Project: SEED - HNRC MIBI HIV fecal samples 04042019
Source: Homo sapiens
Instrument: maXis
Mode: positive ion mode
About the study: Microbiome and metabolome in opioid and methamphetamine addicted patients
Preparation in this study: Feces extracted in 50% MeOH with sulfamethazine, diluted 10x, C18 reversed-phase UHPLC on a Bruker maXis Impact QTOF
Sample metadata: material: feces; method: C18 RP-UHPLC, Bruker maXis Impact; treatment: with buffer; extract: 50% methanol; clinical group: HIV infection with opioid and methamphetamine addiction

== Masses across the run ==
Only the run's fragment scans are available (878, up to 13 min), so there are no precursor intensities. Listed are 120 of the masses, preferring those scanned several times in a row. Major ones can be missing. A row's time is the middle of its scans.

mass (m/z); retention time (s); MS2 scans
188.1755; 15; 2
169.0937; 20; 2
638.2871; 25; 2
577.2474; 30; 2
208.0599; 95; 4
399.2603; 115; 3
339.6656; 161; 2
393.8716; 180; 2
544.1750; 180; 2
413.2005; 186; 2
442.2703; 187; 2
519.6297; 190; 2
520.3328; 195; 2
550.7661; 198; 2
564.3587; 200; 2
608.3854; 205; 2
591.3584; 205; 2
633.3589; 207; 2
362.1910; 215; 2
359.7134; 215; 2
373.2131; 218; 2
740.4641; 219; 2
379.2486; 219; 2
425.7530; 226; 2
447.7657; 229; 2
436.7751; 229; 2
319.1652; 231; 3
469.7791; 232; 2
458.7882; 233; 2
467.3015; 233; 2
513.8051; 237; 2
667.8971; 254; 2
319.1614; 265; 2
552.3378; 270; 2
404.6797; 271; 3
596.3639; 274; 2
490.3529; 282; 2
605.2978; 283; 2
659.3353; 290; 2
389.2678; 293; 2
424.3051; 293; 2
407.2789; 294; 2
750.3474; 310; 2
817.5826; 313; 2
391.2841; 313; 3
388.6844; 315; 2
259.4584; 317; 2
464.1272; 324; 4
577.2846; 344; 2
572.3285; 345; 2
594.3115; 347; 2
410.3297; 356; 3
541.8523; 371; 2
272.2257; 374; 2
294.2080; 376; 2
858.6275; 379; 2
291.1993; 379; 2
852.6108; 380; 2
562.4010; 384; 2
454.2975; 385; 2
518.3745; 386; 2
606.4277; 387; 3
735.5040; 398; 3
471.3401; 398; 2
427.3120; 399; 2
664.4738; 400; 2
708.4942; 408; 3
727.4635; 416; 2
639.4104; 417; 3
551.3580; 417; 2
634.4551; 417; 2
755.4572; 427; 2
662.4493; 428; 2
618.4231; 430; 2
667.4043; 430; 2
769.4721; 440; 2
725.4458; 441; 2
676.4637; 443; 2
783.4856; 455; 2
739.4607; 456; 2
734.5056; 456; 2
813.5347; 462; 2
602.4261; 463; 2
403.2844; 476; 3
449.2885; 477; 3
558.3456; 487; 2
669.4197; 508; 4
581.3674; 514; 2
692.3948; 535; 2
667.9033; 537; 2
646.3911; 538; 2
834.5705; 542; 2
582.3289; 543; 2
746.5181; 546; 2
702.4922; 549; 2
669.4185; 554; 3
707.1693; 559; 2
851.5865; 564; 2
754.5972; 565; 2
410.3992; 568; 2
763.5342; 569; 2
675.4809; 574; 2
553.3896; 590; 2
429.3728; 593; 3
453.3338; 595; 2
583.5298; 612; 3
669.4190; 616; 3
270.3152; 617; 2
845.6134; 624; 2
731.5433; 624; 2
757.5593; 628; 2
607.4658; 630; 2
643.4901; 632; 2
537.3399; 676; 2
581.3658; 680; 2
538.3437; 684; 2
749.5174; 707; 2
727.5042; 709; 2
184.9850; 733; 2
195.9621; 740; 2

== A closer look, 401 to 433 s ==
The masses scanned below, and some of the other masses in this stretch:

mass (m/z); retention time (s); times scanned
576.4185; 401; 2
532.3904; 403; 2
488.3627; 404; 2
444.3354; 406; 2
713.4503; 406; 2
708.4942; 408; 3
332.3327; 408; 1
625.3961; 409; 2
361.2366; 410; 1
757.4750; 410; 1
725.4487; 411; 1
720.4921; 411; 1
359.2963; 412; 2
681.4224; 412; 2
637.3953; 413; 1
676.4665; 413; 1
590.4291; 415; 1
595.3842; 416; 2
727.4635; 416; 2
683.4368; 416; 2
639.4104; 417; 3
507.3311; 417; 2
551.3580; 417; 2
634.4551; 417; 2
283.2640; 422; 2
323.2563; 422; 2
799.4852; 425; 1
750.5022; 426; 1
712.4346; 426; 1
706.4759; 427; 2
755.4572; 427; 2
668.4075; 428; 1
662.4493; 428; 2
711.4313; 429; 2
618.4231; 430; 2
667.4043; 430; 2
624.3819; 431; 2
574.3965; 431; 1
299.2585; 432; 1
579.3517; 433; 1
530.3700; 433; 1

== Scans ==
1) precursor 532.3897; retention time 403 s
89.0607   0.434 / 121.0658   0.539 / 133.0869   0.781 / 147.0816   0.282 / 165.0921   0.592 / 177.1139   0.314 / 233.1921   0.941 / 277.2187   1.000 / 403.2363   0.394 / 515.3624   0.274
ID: Precursor loses NH3 to 515.3624. Fragments with one fitting formula: 121.0658 C8H9O+, 89.0607 C4H9O2+. Often a marker: 89.0607 (polyethylene glycol unit); isomers are possible.

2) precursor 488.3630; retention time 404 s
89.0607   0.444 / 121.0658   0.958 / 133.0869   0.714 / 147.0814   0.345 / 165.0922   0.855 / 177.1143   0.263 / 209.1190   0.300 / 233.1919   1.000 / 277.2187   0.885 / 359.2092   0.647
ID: Fragments with one fitting formula: 121.0658 C8H9O+, 89.0607 C4H9O2+. Often a marker: 89.0607 (polyethylene glycol unit); isomers are possible.

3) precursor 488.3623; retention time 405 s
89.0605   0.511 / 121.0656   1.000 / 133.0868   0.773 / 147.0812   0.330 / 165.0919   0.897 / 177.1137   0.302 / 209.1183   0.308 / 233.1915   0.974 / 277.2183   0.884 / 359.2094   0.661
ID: Ion formula probably C26H50NO7+. This scan alone may not settle the call.
Assigned peaks:
- m/z 121.0656 C8H9O+
- m/z 147.0812 C10H11O+
- m/z 165.0919 C10H13O2+
- m/z 209.1183 C12H17O3+

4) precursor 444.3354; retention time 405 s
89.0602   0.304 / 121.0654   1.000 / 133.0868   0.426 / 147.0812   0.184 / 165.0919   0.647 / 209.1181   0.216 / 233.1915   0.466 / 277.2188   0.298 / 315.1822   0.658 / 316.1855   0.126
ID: [M+NH4]+ of C24H42O6; best candidate, uncertain: CC(C)(C)CC(C)(C)c1ccc(OCCOCCOCCOCCOCCO)cc1. Class: Benzene and substituted derivatives.
Candidates for C24H42O6 [M+NH4]+, with the chance of each:
- CC(C)(C)CC(C)(C)c1ccc(OCCOCCOCCOCCOCCO)cc1 (0.68)
- CCCCCC(C)(C)c1ccc(OCCOCCOCCOCCOCCO)cc1 (0.04)
- something else (0.28)
Assigned peaks:
- m/z 121.0654 C8H9O+
- m/z 147.0812 C10H11O+
- m/z 165.0919 C10H13O2+
- m/z 209.1181 C12H17O3+
- m/z 315.1822 C16H27O6+

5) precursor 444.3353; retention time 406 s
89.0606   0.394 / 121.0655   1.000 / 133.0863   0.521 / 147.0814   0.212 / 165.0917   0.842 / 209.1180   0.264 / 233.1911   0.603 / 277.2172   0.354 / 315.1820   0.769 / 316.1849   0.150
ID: [M+NH4]+ of C24H42O6; best candidate, uncertain: CC(C)(C)CC(C)(C)c1ccc(OCCOCCOCCOCCOCCO)cc1. Class: Benzene and substituted derivatives.
Candidates for C24H42O6 [M+NH4]+, with the chance of each:
- CC(C)(C)CC(C)(C)c1ccc(OCCOCCOCCOCCOCCO)cc1 (0.68)
- CCCCCC(C)(C)c1ccc(OCCOCCOCCOCCOCCO)cc1 (0.04)
- something else (0.28)
Assigned peaks:
- m/z 121.0655 C8H9O+
- m/z 147.0814 C10H11O+
- m/z 165.0917 C10H13O2+
- m/z 209.1180 C12H17O3+
- m/z 233.1911 C16H25O+
- m/z 315.1820 C16H27O6+

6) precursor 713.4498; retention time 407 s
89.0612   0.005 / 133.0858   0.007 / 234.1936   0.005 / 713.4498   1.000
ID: Ion C36H66NaO12+, likely [M+Na]+ of C36H66O12; structure open. This ion alone may not settle the call.
Assigned peaks:
- m/z 133.0858 C6H13O3+
- m/z 713.4498 C36H66NaO12+ precursor

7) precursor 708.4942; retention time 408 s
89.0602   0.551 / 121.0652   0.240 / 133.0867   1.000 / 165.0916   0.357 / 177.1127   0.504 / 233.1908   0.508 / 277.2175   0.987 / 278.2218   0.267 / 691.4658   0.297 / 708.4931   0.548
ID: Ion C36H70NO12+, likely [M+NH4]+ of C36H66O12; structure open.
Candidates for C36H66O12 [M+NH4]+, with the chance of each:
- Octoxynol-11, CC(C)(C)CC(C)(C)c1ccc(OCCOCCOCCOCCOCCOCCOCCOCCOCCOCCOCCO)cc1 (0.41)
- CCCCCCCCc1ccc(OCCOCCOCCOCCOCCOCCOCCOCCOCCOCCOCCO)cc1 (0.20)
- something else (0.39)
Assigned peaks:
- m/z 89.0602 C4H9O2+
- m/z 121.0652 C8H9O+
- m/z 133.0867 C6H13O3+
- m/z 165.0916 C10H13O2+
- m/z 177.1127 C8H17O4+
- m/z 233.1908 C16H25O+
- m/z 277.2175 C18H29O2+
- m/z 691.4658 C36H67O12+
- m/z 708.4931 C36H70NO12+ precursor

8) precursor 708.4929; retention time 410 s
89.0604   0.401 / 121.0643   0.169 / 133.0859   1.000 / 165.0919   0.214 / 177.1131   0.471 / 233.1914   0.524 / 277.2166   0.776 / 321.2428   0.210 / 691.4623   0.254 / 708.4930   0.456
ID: Ion C36H70NO12+, likely [M+NH4]+ of C36H66O12; structure open.
Candidates for C36H66O12 [M+NH4]+, with the chance of each:
- Octoxynol-11, CC(C)(C)CC(C)(C)c1ccc(OCCOCCOCCOCCOCCOCCOCCOCCOCCOCCOCCO)cc1 (0.40)
- CCCCCCCCc1ccc(OCCOCCOCCOCCOCCOCCOCCOCCOCCOCCOCCO)cc1 (0.20)
- something else (0.40)
Assigned peaks:
- m/z 89.0604 C4H9O2+
- m/z 121.0643 C8H9O+
- m/z 133.0859 C6H13O3+
- m/z 165.0919 C10H13O2+
- m/z 177.1131 C8H17O4+
- m/z 233.1914 C16H25O+
- m/z 277.2166 C18H29O2+
- m/z 321.2428 C20H33O3+
- m/z 691.4623 C36H67O12+
- m/z 708.4930 C36H70NO12+ precursor

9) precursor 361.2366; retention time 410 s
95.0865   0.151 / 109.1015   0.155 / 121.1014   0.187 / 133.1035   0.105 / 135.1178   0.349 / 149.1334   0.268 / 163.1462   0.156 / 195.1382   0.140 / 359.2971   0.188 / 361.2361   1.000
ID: Ion C20H34NaO4+, likely [M+Na]+ of C20H34O4; structure open. This scan alone may not settle the call.
Candidates for C20H34O4 [M+Na]+, with the chance of each:
- aphidicolin, CC1(CO)C(O)CCC2(C)C1CCC1CC3CC12CCC3(O)CO (0.10)
- Kirenol, CC1(C(O)CO)C=C2CCC3C(C)(CO)CC(O)CC3(C)C2CC1 (0.05)
- something else (0.85)
Assigned peaks:
- m/z 95.0865 C7H11+
- m/z 109.1015 C8H13+
- m/z 121.1014 C9H13+
- m/z 135.1178 C10H15+
- m/z 149.1334 C11H17+
- m/z 195.1382 C12H19O2+
- m/z 361.2361 C20H34NaO4+ precursor

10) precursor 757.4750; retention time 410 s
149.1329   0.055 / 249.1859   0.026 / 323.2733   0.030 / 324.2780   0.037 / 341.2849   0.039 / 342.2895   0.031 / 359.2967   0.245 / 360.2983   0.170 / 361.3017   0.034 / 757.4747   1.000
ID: Fragments with one fitting formula: 149.1329 C11H17+.

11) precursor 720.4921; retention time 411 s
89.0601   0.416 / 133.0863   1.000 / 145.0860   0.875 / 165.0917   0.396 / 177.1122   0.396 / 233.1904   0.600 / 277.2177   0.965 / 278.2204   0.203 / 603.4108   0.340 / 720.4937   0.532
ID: Fragments with one fitting formula: 133.0863 C6H13O3+, 89.0601 C4H9O2+. Often a marker: 133.0863 (polyethylene glycol unit), 89.0601 (polyethylene glycol unit); isomers are possible.

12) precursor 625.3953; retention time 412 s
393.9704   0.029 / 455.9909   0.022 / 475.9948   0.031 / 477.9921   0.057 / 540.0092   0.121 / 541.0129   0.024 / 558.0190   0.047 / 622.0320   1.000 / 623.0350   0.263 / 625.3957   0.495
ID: Ion formula probably C32H58NaO10+. This ion alone may not settle the call. Much of the strong signal is not assigned to this ion.

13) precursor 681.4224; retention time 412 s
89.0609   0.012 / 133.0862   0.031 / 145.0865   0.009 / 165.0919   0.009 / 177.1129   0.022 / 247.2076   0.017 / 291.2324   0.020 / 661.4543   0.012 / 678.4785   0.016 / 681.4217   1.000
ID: Ion C35H62NaO11+, likely [M+Na]+ of C35H62O11; structure open. This ion alone may not settle the call.
Assigned peaks:
- m/z 133.0862 C6H13O3+
- m/z 145.0865 C7H13O3+
- m/z 165.0919 C10H13O2+
- m/z 177.1129 C8H17O4+
- m/z 291.2324 C19H31O2+
- m/z 681.4217 C35H62NaO11+ precursor

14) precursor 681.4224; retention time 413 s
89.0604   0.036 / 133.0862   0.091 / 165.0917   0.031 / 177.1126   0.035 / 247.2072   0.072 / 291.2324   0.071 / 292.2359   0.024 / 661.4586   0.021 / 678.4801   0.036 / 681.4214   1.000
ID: Ion C35H62NaO11+, likely [M+Na]+ of C35H62O11; structure open. This ion alone may not settle the call.
Assigned peaks:
- m/z 89.0604 C4H9O2+
- m/z 133.0862 C6H13O3+
- m/z 165.0917 C10H13O2+
- m/z 177.1126 C8H17O4+
- m/z 291.2324 C19H31O2+
- m/z 681.4214 C35H62NaO11+ precursor

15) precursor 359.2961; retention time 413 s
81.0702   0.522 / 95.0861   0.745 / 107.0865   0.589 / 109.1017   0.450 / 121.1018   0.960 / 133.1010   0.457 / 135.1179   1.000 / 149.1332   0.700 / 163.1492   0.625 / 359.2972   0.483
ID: [M+H-H2O]+ of C24H40O3; best candidate, uncertain: Lithocholic acid, CC(CCC(=O)O)C1CCC2C3CCC4CC(O)CCC4(C)C3CCC12C. Class: Steroids and steroid derivatives.
Candidates for C24H40O3 [M+H-H2O]+, with the chance of each:
- Lithocholic acid, CC(CCC(=O)O)C1CCC2C3CCC4CC(O)CCC4(C)C3CCC12C (0.60)
- CC(CCC(=O)O)C1CCC2C3CCC4CCCC(O)C4(C)C3CCC12C (0.04)
- 7alpha-Hydroxy-5beta-cholan-24-oic Acid, CC(CCC(=O)O)C1CCC2C3C(O)CC4CCCCC4(C)C3CCC12C (0.03)
- something else (0.33)
Assigned peaks:
- m/z 81.0702 C6H9+
- m/z 95.0861 C7H11+
- m/z 107.0865 C8H11+
- m/z 109.1017 C8H13+
- m/z 121.1018 C9H13+
- m/z 133.1010 C10H13+
- m/z 149.1332 C11H17+
- m/z 359.2972 C24H39O2+ precursor

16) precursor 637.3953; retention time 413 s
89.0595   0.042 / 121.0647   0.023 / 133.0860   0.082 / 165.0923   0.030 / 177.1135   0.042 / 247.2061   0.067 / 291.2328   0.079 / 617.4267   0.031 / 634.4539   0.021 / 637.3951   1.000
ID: Ion formula probably C33H58NaO10+. The call may need more than this one scan.
Assigned peaks:
- m/z 89.0595 C4H9O2+
- m/z 121.0647 C8H9O+
- m/z 133.0860 C6H13O3+
- m/z 247.2061 C17H27O+
- m/z 291.2328 C19H31O2+
- m/z 637.3951 C33H58NaO10+ precursor

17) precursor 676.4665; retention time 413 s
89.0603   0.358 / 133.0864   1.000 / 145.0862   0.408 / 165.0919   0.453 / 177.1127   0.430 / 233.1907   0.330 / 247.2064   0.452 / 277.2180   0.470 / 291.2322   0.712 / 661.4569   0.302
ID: Comes out with scan 13, and together they fit one molecule, C35H62O11, as [M+Na]+ there and [M+NH4]+ here. The ion is then C35H66NO11+.
Candidates for C35H62O11 [M+NH4]+, with the chance of each:
- CCCCCCCCCc1ccc(OCCOCCOCCOCCOCCOCCOCCOCCOCCC(=O)OC)cc1 (0.16)
- CCCCCCCCc1ccc(OCCOCCOCCOCCOCCOCCOCCOCCOCCC(=O)OCC)cc1 (0.11)
- CCCCCCCCCc1ccc(OCCOCCOCCOCCOCCOCCOCCOCCOCCOC(C)=O)cc1 (0.04)
- CCOC(=O)CCOCCOCCOCCOCCOCCOCCOCCOCCOc1ccc(C(C)(C)CC(C)(C)C)cc1 (in silico) (0.03)
- something else (0.66)
Assigned peaks:
- m/z 89.0603 C4H9O2+
- m/z 133.0864 C6H13O3+
- m/z 145.0862 C7H13O3+
- m/z 165.0919 C10H13O2+
- m/z 177.1127 C8H17O4+
- m/z 233.1907 C16H25O+
- m/z 247.2064 C17H27O+
- m/z 291.2322 C19H31O2+

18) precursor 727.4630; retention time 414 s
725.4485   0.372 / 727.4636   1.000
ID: Ion formula probably C37H68NaO12+. This scan alone may not settle the call.

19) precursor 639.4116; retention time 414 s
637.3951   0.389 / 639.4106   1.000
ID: The ion is C33H60NaO10+. This ion alone may not settle the call.

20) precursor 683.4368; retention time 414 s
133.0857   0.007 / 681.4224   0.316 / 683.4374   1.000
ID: Ion formula probably C35H64NaO11+. This ion alone may not settle the call.

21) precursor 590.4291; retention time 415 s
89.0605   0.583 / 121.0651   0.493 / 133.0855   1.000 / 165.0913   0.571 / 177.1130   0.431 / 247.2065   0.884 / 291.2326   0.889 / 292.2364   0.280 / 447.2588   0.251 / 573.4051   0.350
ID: [M+NH4]+ of C31H56O9; a weak lead is CCCCCCCCCc1ccc(OCCOCCOCCOCCOCCOCCOCCOCCO)cc1 or something close to it.
Candidates for C31H56O9 [M+NH4]+, with the chance of each:
- CCCCCCC(C)(C)c1ccc(OCCOCCOCCOCCOCCOCCOCCOCCO)cc1 (0.19)
- CCCCCCCCCc1ccc(OCCOCCOCCOCCOCCOCCOCCOCCO)cc1 (0.19)
- something else (0.62)
Assigned peaks:
- m/z 121.0651 C8H9O+
- m/z 165.0913 C10H13O2+
- m/z 247.2065 C17H27O+
- m/z 291.2326 C19H31O2+
- m/z 447.2588 C22H39O9+

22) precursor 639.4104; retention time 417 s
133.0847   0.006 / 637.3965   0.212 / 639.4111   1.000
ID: The ion is C33H60NaO10+. This ion alone may not settle the call.

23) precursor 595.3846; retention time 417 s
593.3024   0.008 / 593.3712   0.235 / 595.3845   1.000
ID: Comes out with scan 21, and the two masses fit one molecule, C31H56O9, as [M+NH4]+ there and [M+Na]+ here. The ion is then C31H56NaO9+.

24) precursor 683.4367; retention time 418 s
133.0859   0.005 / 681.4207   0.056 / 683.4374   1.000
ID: Ion formula probably C35H64NaO11+. This ion alone may not settle the call.

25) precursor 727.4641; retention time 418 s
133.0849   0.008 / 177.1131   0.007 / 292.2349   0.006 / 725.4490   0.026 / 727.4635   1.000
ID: Ion formula probably C37H68NaO12+. This scan alone may not settle the call.

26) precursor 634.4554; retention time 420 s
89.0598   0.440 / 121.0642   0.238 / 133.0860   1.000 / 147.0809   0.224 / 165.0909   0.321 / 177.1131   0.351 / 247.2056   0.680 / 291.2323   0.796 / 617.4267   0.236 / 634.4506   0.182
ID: Level 3: C33H60O10 | [M+NH4]+ | Nonoxynol-9 or isomer | CCCCCCCCCc1ccc(OCCOCCOCCOCCOCCOCCOCCOCCOCCO)cc1.
Assigned peaks:
- m/z 89.0598 C4H9O2+
- m/z 121.0642 C8H9O+
- m/z 133.0860 C6H13O3+
- m/z 147.0809 C10H11O+
- m/z 165.0909 C10H13O2+
- m/z 177.1131 C8H17O4+
- m/z 247.2056 C17H27O+
- m/z 291.2323 C19H31O2+
- m/z 617.4267 C33H61O10+
- m/z 634.4506 C33H64NO10+ precursor

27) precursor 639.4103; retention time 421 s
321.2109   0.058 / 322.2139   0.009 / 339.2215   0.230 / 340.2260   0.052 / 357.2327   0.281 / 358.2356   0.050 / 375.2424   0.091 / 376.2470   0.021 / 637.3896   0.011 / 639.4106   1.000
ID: Appears at about the same time as scan 26, and the two masses fit one molecule, C33H60O10, as [M+NH4]+ there and [M+Na]+ here. So this ion is probably C33H60NaO10+.

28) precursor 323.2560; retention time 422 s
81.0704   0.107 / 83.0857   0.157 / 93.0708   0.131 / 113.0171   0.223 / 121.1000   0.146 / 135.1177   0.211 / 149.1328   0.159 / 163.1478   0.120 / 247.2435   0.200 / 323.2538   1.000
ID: Ion formula probably C18H36NaO3+.
Candidates for C18H36O3 [M+Na]+, with the chance of each:
- 18-hydroxyoctadecanoic acid, O=C(O)CCCCCCCCCCCCCCCCCO (0.24)
- 10(S)-Hydroxyoctadecanoic acid, CCCCCCCCC(O)CCCCCCCCC(=O)O (0.11)
- 9-hydroxy-octadecanoate, CCCCCCCCCC(O)CCCCCCCC(=O)O (0.04)
- 11-Hydroxystearic acid, CCCCCCCC(O)CCCCCCCCCC(=O)O (0.04)
- something else (0.57)
Assigned peaks:
- m/z 81.0704 C6H9+
- m/z 83.0857 C6H11+
- m/z 93.0708 C7H9+
- m/z 121.1000 C9H13+
- m/z 135.1177 C10H15+
- m/z 149.1328 C11H17+
- m/z 163.1478 C12H19+
- m/z 247.2435 C18H31+
- m/z 323.2538 C18H36NaO3+ precursor

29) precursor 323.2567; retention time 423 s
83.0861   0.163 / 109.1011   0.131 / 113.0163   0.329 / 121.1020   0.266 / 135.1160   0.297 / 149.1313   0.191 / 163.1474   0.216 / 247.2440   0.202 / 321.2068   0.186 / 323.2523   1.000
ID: Fragments with one fitting formula: 121.1020 C9H13+, 109.1011 C8H13+, 83.0861 C6H11+.

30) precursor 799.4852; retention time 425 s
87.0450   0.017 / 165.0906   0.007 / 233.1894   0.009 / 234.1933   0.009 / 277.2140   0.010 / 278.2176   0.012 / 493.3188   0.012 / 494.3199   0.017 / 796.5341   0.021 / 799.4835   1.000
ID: Ion C40H72NaO14+, likely [M+Na]+ of C40H72O14; structure open. This ion alone may not settle the call.
Assigned peaks:
- m/z 87.0450 C4H7O2+
- m/z 165.0906 C10H13O2+
- m/z 233.1894 C16H25O+
- m/z 493.3188 C28H45O7+
- m/z 799.4835 C40H72NaO14+ precursor

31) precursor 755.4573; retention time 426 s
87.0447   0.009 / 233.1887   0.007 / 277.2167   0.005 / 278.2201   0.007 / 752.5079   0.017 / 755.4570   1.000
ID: Ion C38H68NaO13+, likely [M+Na]+ of C38H68O13; structure open. This ion alone may not settle the call.
Assigned peaks:
- m/z 87.0447 C4H7O2+
- m/z 277.2167 C18H29O2+
- m/z 755.4570 C38H68NaO13+ precursor

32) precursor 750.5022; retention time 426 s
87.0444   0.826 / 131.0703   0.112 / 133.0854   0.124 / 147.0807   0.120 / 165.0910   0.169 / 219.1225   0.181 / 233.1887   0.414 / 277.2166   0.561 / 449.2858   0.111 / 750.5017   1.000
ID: Comes out with scan 31, and the two masses fit one molecule, C38H68O13, as [M+Na]+ there and [M+NH4]+ here. [M+NH4]+ of C38H68O13; a weak lead is CCCCCCCCc1ccc(OCCOCCOCCOCCOCCOCCOCCOCCOCCOCCOCCOC(C)=O)cc1 or something close to it.
Assigned peaks:
- m/z 87.0444 C4H7O2+
- m/z 131.0703 C6H11O3+
- m/z 133.0854 C6H13O3+
- m/z 147.0807 C10H11O+
- m/z 165.0910 C10H13O2+
- m/z 219.1225 C10H19O5+
- m/z 233.1887 C16H25O+
- m/z 277.2166 C18H29O2+
- m/z 750.5017 C38H72NO13+ precursor

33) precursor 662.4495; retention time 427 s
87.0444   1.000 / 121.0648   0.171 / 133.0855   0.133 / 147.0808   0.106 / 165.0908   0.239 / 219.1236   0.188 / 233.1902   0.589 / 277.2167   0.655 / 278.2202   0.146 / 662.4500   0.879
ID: [M+NH4]+ of C34H60O11; a weak lead is CCCCCCCCc1ccc(OCCOCCOCCOCCOCCOCCOCCOCCOCCOC(C)=O)cc1 or something close to it. This scan alone may not settle the call.
Candidates for C34H60O11 [M+NH4]+, with the chance of each:
- CCCCCCCCc1ccc(OCCOCCOCCOCCOCCOCCOCCOCCOCCOC(C)=O)cc1 (0.18)
- CC(=O)OCCOCCOCCOCCOCCOCCOCCOCCOCCOc1ccc(C(C)(C)CC(C)(C)C)cc1 (in silico) (0.05)
- something else (0.77)
Assigned peaks:
- m/z 87.0444 C4H7O2+
- m/z 121.0648 C8H9O+
- m/z 133.0855 C6H13O3+
- m/z 147.0808 C10H11O+
- m/z 165.0908 C10H13O2+
- m/z 219.1236 C10H19O5+
- m/z 233.1902 C16H25O+
- m/z 277.2167 C18H29O2+
- m/z 662.4500 C34H64NO11+ precursor

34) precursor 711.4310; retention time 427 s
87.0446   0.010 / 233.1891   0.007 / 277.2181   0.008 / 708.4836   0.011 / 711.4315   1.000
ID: Ion formula probably C36H64NaO12+.

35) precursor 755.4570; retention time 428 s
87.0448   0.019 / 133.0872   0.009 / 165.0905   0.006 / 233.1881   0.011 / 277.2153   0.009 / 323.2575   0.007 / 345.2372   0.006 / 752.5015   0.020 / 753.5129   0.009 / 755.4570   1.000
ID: Elutes with scan 32, and the two masses fit one molecule, C38H68O13, as [M+NH4]+ there and [M+Na]+ here. The ion is then C38H68NaO13+.
Assigned peaks:
- m/z 87.0448 C4H7O2+
- m/z 165.0905 C10H13O2+
- m/z 345.2372 C20H34NaO3+
- m/z 755.4570 C38H68NaO13+ precursor

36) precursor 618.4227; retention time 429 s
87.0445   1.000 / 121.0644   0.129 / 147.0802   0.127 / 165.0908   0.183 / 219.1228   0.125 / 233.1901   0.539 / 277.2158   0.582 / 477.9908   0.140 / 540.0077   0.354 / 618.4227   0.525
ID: [M+NH4]+ of C32H56O10; a weak lead is CCCCCCCCc1ccc(OCCOCCOCCOCCOCCOCCOCCOCCOC(C)=O)cc1 or something close to it.
Candidates for C32H56O10 [M+NH4]+, with the chance of each:
- CCCCCCCCc1ccc(OCCOCCOCCOCCOCCOCCOCCOCCOC(C)=O)cc1 (0.28)
- CC(=O)OCCOCCOCCOCCOCCOCCOCCOCCOc1ccc(C(C)(C)CC(C)(C)C)cc1 (in silico) (0.11)
- something else (0.61)
Assigned peaks:
- m/z 87.0445 C4H7O2+
- m/z 121.0644 C8H9O+
- m/z 147.0802 C10H11O+
- m/z 165.0908 C10H13O2+
- m/z 219.1228 C10H19O5+
- m/z 233.1901 C16H25O+
- m/z 277.2158 C18H29O2+
- m/z 618.4227 C32H60NO10+ precursor

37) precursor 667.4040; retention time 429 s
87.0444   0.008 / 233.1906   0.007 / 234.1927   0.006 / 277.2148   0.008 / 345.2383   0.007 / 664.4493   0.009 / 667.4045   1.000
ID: Appears at about the same time as scan 33, and together they fit one molecule, C34H60O11, as [M+NH4]+ there and [M+Na]+ here. The ion is then C34H60NaO11+.
Assigned peaks:
- m/z 87.0444 C4H7O2+
- m/z 233.1906 C16H25O+
- m/z 345.2383 C20H34NaO3+
- m/z 667.4045 C34H60NaO11+ precursor

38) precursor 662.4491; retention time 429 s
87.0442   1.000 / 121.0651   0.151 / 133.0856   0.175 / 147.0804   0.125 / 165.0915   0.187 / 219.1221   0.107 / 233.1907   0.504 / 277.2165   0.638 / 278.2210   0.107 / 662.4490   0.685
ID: [M+NH4]+ of C34H60O11; a weak lead is CCCCCCCCc1ccc(OCCOCCOCCOCCOCCOCCOCCOCCOCCOC(C)=O)cc1 or something close to it. This scan alone may not settle the call.
Candidates for C34H60O11 [M+NH4]+, with the chance of each:
- CCCCCCCCc1ccc(OCCOCCOCCOCCOCCOCCOCCOCCOCCOC(C)=O)cc1 (0.20)
- CC(=O)OCCOCCOCCOCCOCCOCCOCCOCCOCCOc1ccc(C(C)(C)CC(C)(C)C)cc1 (in silico) (0.05)
- something else (0.75)
Assigned peaks:
- m/z 87.0442 C4H7O2+
- m/z 121.0651 C8H9O+
- m/z 133.0856 C6H13O3+
- m/z 147.0804 C10H11O+
- m/z 165.0915 C10H13O2+
- m/z 219.1221 C10H19O5+
- m/z 233.1907 C16H25O+
- m/z 277.2165 C18H29O2+
- m/z 662.4490 C34H64NO11+ precursor

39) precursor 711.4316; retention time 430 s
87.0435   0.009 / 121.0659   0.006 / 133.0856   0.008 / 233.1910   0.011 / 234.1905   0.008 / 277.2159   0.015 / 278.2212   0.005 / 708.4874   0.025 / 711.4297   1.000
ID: Ion formula probably C36H64NaO12+.
Candidates for C36H64O12 [M+Na]+, with the chance of each:
- CCCCCCCCc1ccc(OCCOCCOCCOCCOCCOCCOCCOCCOCCOCCOC(C)=O)cc1 (0.41)
- something else (0.59)
Assigned peaks:
- m/z 87.0435 C4H7O2+
- m/z 133.0856 C6H13O3+
- m/z 233.1910 C16H25O+
- m/z 277.2159 C18H29O2+
- m/z 711.4297 C36H64NaO12+ precursor

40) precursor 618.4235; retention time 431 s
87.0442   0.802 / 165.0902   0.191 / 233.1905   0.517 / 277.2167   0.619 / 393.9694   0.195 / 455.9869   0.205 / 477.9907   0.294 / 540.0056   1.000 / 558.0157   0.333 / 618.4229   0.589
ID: The ion is C32H60NO10+.
Assigned peaks:
- m/z 87.0442 C4H7O2+
- m/z 165.0902 C10H13O2+
- m/z 233.1905 C16H25O+
- m/z 277.2167 C18H29O2+
- m/z 618.4229 C32H60NO10+ precursor

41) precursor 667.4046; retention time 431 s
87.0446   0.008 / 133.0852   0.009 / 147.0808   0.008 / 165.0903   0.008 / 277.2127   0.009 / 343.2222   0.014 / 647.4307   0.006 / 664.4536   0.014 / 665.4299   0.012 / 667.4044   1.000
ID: Elutes with scan 33, and the two masses fit one molecule, C34H60O11, as [M+NH4]+ there and [M+Na]+ here. [M+Na]+ of C34H60O11; a weak lead is CCCCCCCCc1ccc(OCCOCCOCCOCCOCCOCCOCCOCCOCCOC(C)=O)cc1 or something close to it. This ion alone may not settle the call.
Assigned peaks:
- m/z 87.0446 C4H7O2+
- m/z 133.0852 C6H13O3+
- m/z 147.0808 C10H11O+
- m/z 165.0903 C10H13O2+
- m/z 277.2127 C16H30NaO2+
- m/z 343.2222 C20H32NaO3+
- m/z 667.4044 C34H60NaO11+ precursor

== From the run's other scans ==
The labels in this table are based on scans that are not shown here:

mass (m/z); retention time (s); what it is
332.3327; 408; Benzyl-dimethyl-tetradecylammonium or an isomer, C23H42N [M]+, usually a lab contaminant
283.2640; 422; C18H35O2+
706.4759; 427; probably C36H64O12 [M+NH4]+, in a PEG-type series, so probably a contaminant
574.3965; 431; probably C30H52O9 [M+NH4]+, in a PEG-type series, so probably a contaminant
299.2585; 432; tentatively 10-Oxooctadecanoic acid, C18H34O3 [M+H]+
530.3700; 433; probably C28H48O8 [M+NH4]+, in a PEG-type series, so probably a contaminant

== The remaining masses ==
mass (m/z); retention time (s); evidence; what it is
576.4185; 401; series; likely a PEG-type polymer or detergent, one of a series with steps of C2H4O
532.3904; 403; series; likely a PEG-type polymer or detergent, one of a series with steps of C2H4O
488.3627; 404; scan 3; tentatively C26H50NO7+, in a PEG-type series, so probably a contaminant
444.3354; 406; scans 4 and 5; tentatively CC(C)(C)CC(C)(C)c1ccc(OCCOCCOCCOCCOCCO)cc1, C24H42O6 [M+NH4]+, usually a lab contaminant
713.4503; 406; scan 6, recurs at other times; probably C36H66O12 [M+Na]+ (perhaps background, or a peak's tail)
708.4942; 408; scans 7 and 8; probably C36H66O12 [M+NH4]+
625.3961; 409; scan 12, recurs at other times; tentatively C32H58NaO10+ (the spectrum may be mixed) (perhaps background, or a peak's tail)
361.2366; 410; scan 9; probably C20H34O4 [M+Na]+
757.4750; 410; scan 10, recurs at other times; unlabelled (perhaps background, or a peak's tail)
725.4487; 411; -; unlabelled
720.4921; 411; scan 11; unlabelled
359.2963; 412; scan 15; tentatively Lithocholic acid, C24H40O3 [M+H-H2O]+
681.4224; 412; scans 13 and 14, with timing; probably [M+Na]+ of the molecule that gives 676.4665 (C35H62O11)
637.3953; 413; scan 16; tentatively C33H58NaO10+
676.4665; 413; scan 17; probably C35H62O11 [M+NH4]+
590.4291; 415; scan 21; tentatively CCCCCCCCCc1ccc(OCCOCCOCCOCCOCCOCCOCCOCCO)cc1 or an isomer, C31H56O9 [M+NH4]+, usually a lab contaminant
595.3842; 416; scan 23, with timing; probably [M+Na]+ of the molecule that gives 590.4291 (tentatively CCCCCCCCCc1ccc(OCCOCCOCCOCCOCCOCCOCCOCCO)cc1 or an isomer), usually a lab contaminant
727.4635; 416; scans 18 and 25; tentatively C37H68NaO12+, in a PEG-type series, so probably a contaminant
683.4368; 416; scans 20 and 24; tentatively C35H64NaO11+, in a PEG-type series, so probably a contaminant
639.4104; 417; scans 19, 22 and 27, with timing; probably [M+Na]+ of the molecule that gives 634.4551 (tentatively Nonoxynol-9 or an isomer), usually a lab contaminant
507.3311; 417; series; likely a PEG-type polymer or detergent, one of a series with steps of C2H4O
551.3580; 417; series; likely a PEG-type polymer or detergent, one of a series with steps of C2H4O
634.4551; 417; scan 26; tentatively Nonoxynol-9 or an isomer, C33H60O10 [M+NH4]+, usually a lab contaminant
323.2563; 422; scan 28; tentatively C18H36NaO3+
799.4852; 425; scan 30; probably C40H72O14 [M+Na]+
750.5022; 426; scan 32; tentatively CCCCCCCCc1ccc(OCCOCCOCCOCCOCCOCCOCCOCCOCCOCCOCCOC(C)=O)cc1 or an isomer, C38H68O13 [M+NH4]+, usually a lab contaminant
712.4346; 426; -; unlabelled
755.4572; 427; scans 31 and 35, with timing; probably [M+Na]+ of the molecule that gives 750.5022 (C38H68O13), usually a lab contaminant
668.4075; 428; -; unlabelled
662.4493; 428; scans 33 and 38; tentatively CCCCCCCCc1ccc(OCCOCCOCCOCCOCCOCCOCCOCCOCCOC(C)=O)cc1 or an isomer, C34H60O11 [M+NH4]+, usually a lab contaminant
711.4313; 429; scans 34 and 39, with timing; probably [M+Na]+ of the molecule that gives 706.4759 (C36H64O12), in a PEG-type series, so probably a contaminant
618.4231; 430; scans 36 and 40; tentatively CCCCCCCCc1ccc(OCCOCCOCCOCCOCCOCCOCCOCCOC(C)=O)cc1 or an isomer, C32H56O10 [M+NH4]+, usually a lab contaminant
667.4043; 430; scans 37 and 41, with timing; probably [M+Na]+ of the molecule that gives 662.4493 (C34H60O11), usually a lab contaminant
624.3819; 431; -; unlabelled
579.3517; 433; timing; probably [M+Na]+ of the molecule that gives 574.3965 (C30H52O9), in a PEG-type series, so probably a contaminant

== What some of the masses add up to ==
- At 413 s, 2 masses probably come from one molecule, C35H62O11: 676.4665 [M+NH4]+ and 681.4224 [M+Na]+.
- At 415 s, 2 masses probably come from one molecule, tentatively CCCCCCCCCc1ccc(OCCOCCOCCOCCOCCOCCOCCOCCO)cc1 or an isomer (C31H56O9), usually a lab contaminant: 590.4291 [M+NH4]+ and 595.3842 [M+Na]+.
- At 417 s, 2 masses probably come from one molecule, tentatively Nonoxynol-9 or an isomer (C33H60O10), usually a lab contaminant: 634.4551 [M+NH4]+ and 639.4104 [M+Na]+.
- At 426 s, 2 masses probably come from one molecule, tentatively CCCCCCCCc1ccc(OCCOCCOCCOCCOCCOCCOCCOCCOCCOCCOCCOC(C)=O)cc1 or an isomer (C38H68O13), usually a lab contaminant: 750.5022 [M+NH4]+ and 755.4572 [M+Na]+.
- At 427 s, 2 masses probably come from one molecule, C36H64O12, in a PEG-type series, so probably a contaminant: 706.4759 [M+NH4]+ and 711.4313 [M+Na]+.
- At 428 s, 2 masses probably come from one molecule, tentatively CCCCCCCCc1ccc(OCCOCCOCCOCCOCCOCCOCCOCCOCCOC(C)=O)cc1 or an isomer (C34H60O11), usually a lab contaminant: 662.4493 [M+NH4]+ and 667.4043 [M+Na]+.
- At 431 s, 2 masses probably come from one molecule, C30H52O9, in a PEG-type series, so probably a contaminant: 574.3965 [M+NH4]+ and 579.3517 [M+Na]+.